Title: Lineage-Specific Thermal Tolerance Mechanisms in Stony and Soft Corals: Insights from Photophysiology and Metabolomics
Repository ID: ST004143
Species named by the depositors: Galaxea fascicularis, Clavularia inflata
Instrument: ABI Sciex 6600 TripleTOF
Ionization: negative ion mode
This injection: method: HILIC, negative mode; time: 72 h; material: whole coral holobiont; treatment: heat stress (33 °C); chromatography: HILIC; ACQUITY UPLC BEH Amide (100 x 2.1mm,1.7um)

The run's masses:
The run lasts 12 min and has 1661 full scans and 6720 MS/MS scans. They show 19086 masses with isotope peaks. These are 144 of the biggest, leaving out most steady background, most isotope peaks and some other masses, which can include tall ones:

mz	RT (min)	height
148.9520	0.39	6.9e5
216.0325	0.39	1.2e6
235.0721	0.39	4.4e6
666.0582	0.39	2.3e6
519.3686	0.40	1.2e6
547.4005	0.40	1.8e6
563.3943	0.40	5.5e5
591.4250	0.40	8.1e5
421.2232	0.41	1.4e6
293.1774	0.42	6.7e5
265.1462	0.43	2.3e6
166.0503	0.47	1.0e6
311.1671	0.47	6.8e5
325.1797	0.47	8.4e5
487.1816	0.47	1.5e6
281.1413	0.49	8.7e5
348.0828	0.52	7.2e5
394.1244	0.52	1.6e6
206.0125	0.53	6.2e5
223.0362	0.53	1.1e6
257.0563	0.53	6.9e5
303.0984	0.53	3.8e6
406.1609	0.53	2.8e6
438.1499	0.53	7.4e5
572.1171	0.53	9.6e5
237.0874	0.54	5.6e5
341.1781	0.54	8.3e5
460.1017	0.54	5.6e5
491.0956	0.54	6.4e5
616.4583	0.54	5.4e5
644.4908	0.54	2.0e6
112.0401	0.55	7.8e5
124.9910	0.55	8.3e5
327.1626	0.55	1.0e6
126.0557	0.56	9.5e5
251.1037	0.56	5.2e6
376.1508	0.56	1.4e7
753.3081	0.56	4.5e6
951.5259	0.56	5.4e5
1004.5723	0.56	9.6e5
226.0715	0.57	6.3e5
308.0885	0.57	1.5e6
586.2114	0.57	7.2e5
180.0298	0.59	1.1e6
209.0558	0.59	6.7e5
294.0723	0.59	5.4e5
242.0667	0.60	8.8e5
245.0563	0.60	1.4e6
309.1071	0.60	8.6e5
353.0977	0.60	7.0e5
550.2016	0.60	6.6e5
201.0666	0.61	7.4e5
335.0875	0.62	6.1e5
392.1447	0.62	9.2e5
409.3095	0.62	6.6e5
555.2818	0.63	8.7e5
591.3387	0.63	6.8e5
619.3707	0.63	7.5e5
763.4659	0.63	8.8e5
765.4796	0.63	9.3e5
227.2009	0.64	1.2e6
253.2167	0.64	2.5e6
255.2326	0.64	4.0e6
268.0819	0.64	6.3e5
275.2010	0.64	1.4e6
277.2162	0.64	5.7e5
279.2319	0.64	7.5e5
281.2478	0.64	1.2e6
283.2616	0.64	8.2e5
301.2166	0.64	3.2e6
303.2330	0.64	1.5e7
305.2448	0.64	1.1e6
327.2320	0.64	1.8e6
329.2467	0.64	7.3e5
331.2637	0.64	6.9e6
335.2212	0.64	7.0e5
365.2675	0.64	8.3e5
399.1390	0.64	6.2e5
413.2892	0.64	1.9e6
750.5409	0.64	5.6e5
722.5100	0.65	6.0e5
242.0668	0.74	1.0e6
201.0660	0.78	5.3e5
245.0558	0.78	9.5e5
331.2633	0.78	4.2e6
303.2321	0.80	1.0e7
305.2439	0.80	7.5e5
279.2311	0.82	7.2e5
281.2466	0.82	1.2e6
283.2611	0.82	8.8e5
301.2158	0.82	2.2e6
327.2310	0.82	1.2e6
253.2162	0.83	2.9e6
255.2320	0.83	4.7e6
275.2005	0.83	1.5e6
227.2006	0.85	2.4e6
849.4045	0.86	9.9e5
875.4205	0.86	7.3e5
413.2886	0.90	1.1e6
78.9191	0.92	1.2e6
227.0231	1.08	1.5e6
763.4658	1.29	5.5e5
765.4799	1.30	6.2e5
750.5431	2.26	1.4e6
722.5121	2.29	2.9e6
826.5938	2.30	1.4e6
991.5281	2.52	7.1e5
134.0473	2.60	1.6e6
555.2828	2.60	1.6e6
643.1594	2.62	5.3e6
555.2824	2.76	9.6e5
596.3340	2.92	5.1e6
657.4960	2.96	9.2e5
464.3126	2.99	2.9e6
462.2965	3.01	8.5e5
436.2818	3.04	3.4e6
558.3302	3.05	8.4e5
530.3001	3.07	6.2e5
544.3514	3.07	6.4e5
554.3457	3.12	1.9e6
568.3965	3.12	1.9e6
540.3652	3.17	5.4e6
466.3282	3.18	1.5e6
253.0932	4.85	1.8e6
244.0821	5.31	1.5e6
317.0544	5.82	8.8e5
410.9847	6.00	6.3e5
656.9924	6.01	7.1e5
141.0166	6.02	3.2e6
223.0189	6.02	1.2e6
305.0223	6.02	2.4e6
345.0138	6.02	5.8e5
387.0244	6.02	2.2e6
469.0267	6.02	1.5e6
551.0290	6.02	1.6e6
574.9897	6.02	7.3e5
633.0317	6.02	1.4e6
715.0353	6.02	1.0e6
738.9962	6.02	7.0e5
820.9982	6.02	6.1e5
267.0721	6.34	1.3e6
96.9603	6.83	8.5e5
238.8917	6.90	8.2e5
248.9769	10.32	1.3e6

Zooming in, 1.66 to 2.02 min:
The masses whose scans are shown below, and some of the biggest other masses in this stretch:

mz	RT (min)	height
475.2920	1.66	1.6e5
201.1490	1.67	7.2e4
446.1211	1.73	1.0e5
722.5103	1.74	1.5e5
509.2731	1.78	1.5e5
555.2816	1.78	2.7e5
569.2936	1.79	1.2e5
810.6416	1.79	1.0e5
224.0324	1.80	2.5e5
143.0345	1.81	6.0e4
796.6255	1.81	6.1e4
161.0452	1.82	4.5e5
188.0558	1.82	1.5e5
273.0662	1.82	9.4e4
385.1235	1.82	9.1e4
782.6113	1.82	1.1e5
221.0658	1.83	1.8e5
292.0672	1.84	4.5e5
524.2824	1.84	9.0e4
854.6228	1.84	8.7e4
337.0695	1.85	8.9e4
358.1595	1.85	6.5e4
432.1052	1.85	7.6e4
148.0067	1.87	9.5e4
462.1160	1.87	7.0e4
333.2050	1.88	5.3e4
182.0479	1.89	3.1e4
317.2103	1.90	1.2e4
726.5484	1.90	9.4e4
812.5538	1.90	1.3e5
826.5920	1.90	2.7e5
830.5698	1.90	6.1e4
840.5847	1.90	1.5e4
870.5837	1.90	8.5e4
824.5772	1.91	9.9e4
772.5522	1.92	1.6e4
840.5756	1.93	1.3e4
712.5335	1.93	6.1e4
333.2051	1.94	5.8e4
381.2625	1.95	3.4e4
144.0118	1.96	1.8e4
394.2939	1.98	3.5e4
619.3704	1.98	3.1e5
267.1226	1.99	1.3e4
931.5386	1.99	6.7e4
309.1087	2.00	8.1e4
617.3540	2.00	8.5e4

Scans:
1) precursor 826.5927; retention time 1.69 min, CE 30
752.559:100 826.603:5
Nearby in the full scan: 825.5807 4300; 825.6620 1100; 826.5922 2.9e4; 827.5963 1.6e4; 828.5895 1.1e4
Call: Composition C46H85NO9P-; not identified further. Estimated probability 0.92. Likely class: Glycerophospholipids.

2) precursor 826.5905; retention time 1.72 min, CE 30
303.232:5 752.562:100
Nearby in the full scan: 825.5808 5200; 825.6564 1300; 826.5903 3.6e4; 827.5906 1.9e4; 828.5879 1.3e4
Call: Composition C46H85NO9P-; not identified further. Estimated probability 0.99. Likely class: Glycerophospholipids.
Assigned peaks: m/z 303.232 C20H31O2-

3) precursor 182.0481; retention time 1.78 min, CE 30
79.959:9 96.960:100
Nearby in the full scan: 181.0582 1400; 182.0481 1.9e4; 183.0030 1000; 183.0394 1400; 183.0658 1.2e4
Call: C5H12NO4S-; most likely C5H13NO4S as [M-H]-. No structure assigned. This scan alone may not settle the call. Estimated probability 0.87.
Assigned peaks: m/z 96.960 HO4S- (C5H11N lost)

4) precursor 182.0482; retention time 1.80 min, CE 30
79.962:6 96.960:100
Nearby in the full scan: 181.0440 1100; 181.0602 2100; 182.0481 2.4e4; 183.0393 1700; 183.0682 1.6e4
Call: Best ion formula, uncertain: C5H12NO4S-. Estimated probability 0.68.
Assigned peaks: m/z 96.960 HO4S- (C5H11N lost)

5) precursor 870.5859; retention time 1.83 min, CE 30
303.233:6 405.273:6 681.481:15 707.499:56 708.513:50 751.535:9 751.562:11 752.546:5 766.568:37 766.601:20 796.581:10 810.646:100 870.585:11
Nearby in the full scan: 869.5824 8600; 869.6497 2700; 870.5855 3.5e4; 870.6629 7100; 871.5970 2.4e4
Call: Composition C47H85NO11P-; not identified further. Another ion of the same compound would help confirm this. Estimated probability 0.96.
Assigned peaks: m/z 303.233 C20H31O2-; m/z 707.499 C41H72O7P-; m/z 751.562 C44H80O7P-; m/z 796.581 C45H83NO8P- (C2H2O3 lost); m/z 870.585 C47H85NO11P- (precursor)

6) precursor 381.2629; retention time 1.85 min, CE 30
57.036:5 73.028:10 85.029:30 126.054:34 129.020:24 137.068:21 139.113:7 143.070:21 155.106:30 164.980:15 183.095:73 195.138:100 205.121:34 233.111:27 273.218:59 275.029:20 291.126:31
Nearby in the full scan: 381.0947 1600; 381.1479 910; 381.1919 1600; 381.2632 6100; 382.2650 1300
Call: Composition C22H37O5-; not identified further. This scan alone may not settle the call.

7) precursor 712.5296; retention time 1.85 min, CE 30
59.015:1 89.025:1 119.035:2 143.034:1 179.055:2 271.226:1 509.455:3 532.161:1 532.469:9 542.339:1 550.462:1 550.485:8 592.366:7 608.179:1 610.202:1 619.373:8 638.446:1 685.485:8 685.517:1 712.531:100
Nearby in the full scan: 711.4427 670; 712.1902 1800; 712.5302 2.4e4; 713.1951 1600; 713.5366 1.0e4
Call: Likely the lipid HexCer 34:2;O3 (C40H75NO9, [M-H]-). This scan alone may not settle the call. Estimated probability 0.77.
Assigned peaks: m/z 59.015 C2H3O2-; m/z 89.025 C3H5O3-; m/z 119.035 C4H7O4-; m/z 143.034 C6H7O4-; m/z 179.055 C6H11O6-; m/z 271.226 C16H31O3-; m/z 509.455 C32H61O4-; m/z 532.469 C34H62NO3-; m/z 542.339 C28H48NO9-; m/z 550.485 C34H64NO4-; m/z 712.531 C40H74NO9- (precursor)

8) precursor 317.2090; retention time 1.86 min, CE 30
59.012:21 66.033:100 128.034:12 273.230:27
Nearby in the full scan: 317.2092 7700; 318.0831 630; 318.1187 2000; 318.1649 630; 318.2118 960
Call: Best ion formula, uncertain: C20H29O3-. This scan alone may not settle the call.

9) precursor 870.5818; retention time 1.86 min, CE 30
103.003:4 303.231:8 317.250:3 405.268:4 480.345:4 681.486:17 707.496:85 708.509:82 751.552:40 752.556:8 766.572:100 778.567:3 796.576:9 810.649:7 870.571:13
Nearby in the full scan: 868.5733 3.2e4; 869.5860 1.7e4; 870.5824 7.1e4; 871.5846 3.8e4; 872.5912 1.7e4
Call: Composition C47H85NO11P-; not identified further. Another ion of the same compound would help confirm this. Estimated probability 0.96.
Assigned peaks: m/z 103.003 C3H3O4-; m/z 303.231 C20H31O2-; m/z 480.345 C24H51NO6P-; m/z 681.486 C39H70O7P-; m/z 751.552 C40H80O10P-

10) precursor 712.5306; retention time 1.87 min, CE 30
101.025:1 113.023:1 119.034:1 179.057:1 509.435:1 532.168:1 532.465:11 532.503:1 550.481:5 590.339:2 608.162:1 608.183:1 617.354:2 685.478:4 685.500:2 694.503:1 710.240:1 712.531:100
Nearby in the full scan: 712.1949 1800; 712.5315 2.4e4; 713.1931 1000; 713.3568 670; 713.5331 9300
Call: Likely the lipid HexCer 34:2;O3 (C40H75NO9, [M-H]-). Estimated probability 0.83.
Assigned peaks: m/z 101.025 C4H5O3-; m/z 113.023 C5H5O3-; m/z 119.034 C4H7O4-; m/z 179.057 C6H11O6-; m/z 550.481 C34H64NO4-; m/z 712.531 C40H74NO9- (precursor)

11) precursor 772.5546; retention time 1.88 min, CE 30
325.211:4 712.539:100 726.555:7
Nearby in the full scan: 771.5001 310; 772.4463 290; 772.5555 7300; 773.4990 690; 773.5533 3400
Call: Elutes with scan 7, and together they fit one molecule, C40H75NO9, as [M-H]- there and [M+CH3COO]- here. So this ion is probably C42H78NO11-.
Assigned peaks: m/z 712.539 C40H74NO9- (C2H4O2 lost); m/z 726.555 C41H76NO9- (CH2O2 lost)

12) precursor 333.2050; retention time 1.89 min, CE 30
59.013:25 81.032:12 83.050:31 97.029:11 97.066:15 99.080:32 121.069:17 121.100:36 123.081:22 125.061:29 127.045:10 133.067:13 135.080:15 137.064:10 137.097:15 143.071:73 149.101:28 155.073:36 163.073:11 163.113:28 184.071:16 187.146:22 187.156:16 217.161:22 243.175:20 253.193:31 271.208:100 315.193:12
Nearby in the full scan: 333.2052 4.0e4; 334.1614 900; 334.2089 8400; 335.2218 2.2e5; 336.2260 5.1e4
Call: Best ion formula, uncertain: C20H29O4-. Estimated probability 0.84.
Assigned peaks: m/z 59.013 C2H3O2-; m/z 83.050 C5H7O-; m/z 97.029 C5H5O2-; m/z 97.066 C6H9O-; m/z 99.080 C6H11O-; m/z 121.100 C9H13-; m/z 123.081 C8H11O-; m/z 125.061 C7H9O2-; m/z 133.067 C9H9O-; m/z 135.080 C9H11O-; m/z 137.097 C9H13O-; m/z 143.071 C7H11O3-; m/z 155.073 C8H11O3-; m/z 163.113 C11H15O-; m/z 217.161 C15H21O-; m/z 243.175 C17H23O- (C3H6O3 lost); m/z 271.208 C19H27O- (CH2O3 lost); m/z 315.193 C20H27O3- (H2O lost)

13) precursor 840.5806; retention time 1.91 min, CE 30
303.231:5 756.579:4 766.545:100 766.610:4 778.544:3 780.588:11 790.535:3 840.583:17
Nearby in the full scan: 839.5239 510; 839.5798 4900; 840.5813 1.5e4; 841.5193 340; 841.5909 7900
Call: Best ion formula, uncertain: C46H83NO10P-. This scan alone may not settle the call.

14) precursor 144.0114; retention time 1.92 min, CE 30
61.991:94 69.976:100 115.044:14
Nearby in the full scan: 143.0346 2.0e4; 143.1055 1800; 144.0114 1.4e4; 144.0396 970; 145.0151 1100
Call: Best ion formula, uncertain: C5H6NO2S-. Another ion of the same compound would help confirm this.

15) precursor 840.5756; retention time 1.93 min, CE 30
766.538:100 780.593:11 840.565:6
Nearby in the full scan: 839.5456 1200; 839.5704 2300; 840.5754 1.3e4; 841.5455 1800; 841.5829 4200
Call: C46H83NO10P-; most likely C44H80NO8P as [M+CH3COO]-. No structure assigned. Estimated probability 0.81. Likely class: Glycerophospholipids. This scan alone may not settle the call.
Assigned peaks: m/z 766.538 C43H77NO8P- (C3H6O2 lost)

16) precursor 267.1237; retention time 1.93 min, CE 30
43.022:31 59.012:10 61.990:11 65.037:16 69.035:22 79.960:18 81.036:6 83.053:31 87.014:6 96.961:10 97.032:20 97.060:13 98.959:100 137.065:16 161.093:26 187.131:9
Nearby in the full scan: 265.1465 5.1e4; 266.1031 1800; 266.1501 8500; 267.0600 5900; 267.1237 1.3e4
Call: Composition C14H19O5-; not identified further. Another ion of the same compound would help confirm this. Much of the strong signal is not assigned to this ion.

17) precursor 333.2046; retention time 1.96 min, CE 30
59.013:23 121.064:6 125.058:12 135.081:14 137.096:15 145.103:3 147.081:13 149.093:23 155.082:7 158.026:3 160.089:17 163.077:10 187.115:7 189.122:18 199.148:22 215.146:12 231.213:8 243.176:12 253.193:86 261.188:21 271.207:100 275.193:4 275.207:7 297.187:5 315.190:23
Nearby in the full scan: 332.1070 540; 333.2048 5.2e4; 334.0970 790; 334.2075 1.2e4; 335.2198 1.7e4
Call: Best ion formula, uncertain: C20H29O4-. Estimated probability 0.63.
Assigned peaks: m/z 59.013 C2H3O2-; m/z 135.081 C9H11O-; m/z 137.096 C9H13O-; m/z 147.081 C10H11O-; m/z 163.077 C10H11O2-; m/z 187.115 C13H15O-; m/z 199.148 C15H19-; m/z 215.146 C15H19O-; m/z 231.213 C17H27-; m/z 243.176 C17H23O- (C3H6O3 lost); m/z 261.188 C17H25O2- (C3H4O2 lost); m/z 271.207 C19H27O- (CH2O3 lost); m/z 297.187 C20H25O2- (2 H2O lost)

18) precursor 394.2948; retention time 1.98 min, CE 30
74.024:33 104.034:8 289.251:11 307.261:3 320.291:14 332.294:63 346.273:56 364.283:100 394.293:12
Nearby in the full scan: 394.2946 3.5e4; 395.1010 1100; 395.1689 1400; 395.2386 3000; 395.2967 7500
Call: C23H40NO4-; most likely C23H41NO4 as [M-H]-. No structure assigned. Estimated probability 0.96. Likely class: Carboxylic acids and derivatives.
Assigned peaks: m/z 74.024 C2H4NO2-; m/z 104.034 C3H6NO3-; m/z 289.251 C20H33O-; m/z 346.273 C22H36NO2- (CH4O2 lost); m/z 364.283 C22H38NO3- (CH2O lost); m/z 394.293 C23H40NO4- (precursor)

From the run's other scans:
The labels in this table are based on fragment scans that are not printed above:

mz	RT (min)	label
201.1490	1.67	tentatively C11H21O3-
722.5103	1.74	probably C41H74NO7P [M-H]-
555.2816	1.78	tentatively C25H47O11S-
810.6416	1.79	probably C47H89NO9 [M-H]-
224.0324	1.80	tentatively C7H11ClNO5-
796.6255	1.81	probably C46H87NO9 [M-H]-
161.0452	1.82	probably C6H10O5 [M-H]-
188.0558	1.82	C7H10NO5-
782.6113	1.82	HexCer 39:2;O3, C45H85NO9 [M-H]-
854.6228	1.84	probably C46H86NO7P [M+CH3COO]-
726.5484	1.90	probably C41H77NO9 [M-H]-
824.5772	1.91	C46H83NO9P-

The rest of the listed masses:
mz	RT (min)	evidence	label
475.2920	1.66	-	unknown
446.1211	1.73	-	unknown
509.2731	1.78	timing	probably [M-H]- of the molecule that gives 555.2816 (tentatively C24H46O9S)
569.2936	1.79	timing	probably [M+CH3COO]- of the molecule that gives 555.2816 (tentatively C24H46O9S)
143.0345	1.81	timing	probably [M-H-H2O]- of the molecule that gives 161.0452 (C6H10O5)
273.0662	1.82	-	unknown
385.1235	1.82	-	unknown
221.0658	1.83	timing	probably [M+CH3COO]- of the molecule that gives 161.0452 (C6H10O5)
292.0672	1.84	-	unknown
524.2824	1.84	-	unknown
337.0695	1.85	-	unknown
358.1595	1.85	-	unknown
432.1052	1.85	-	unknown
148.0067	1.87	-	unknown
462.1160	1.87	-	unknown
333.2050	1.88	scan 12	tentatively C20H29O4-
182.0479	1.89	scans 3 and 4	probably C5H13NO4S [M-H]-
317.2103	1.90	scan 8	tentatively C20H29O3-
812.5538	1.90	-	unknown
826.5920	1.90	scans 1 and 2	C46H85NO9P-
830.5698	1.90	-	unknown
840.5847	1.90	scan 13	tentatively C46H83NO10P-
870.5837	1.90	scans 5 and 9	probably C47H85NO11P-
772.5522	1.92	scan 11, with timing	probably [M+CH3COO]- of the molecule that gives 712.5335 (likely HexCer 34:2;O3)
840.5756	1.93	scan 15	probably C44H80NO8P [M+CH3COO]-
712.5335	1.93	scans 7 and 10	likely HexCer 34:2;O3, C40H75NO9 [M-H]-
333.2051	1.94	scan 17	tentatively C20H29O4-
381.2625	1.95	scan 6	probably C22H37O5-
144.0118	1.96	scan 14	tentatively C5H6NO2S-
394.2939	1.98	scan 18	probably C23H41NO4 [M-H]-
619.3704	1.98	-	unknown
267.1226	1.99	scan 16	probably C14H19O5- (the spectrum may be mixed)
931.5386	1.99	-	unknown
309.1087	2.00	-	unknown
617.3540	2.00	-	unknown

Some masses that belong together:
- At 1.78 min, 3 masses probably come from one molecule, C24H46O9S: 555.2816 [M+HCOO]-, 509.2731 [M-H]- and 569.2936 [M+CH3COO]-.
- At 1.82 min, 3 masses probably come from one molecule, C6H10O5: 161.0452 [M-H]-, 221.0658 [M+CH3COO]- and 143.0345 [M-H-H2O]-.
- At 1.93 min, 2 masses probably come from one molecule, likely HexCer 34:2;O3 (C40H75NO9): 712.5335 [M-H]- and 772.5522 [M+CH3COO]-.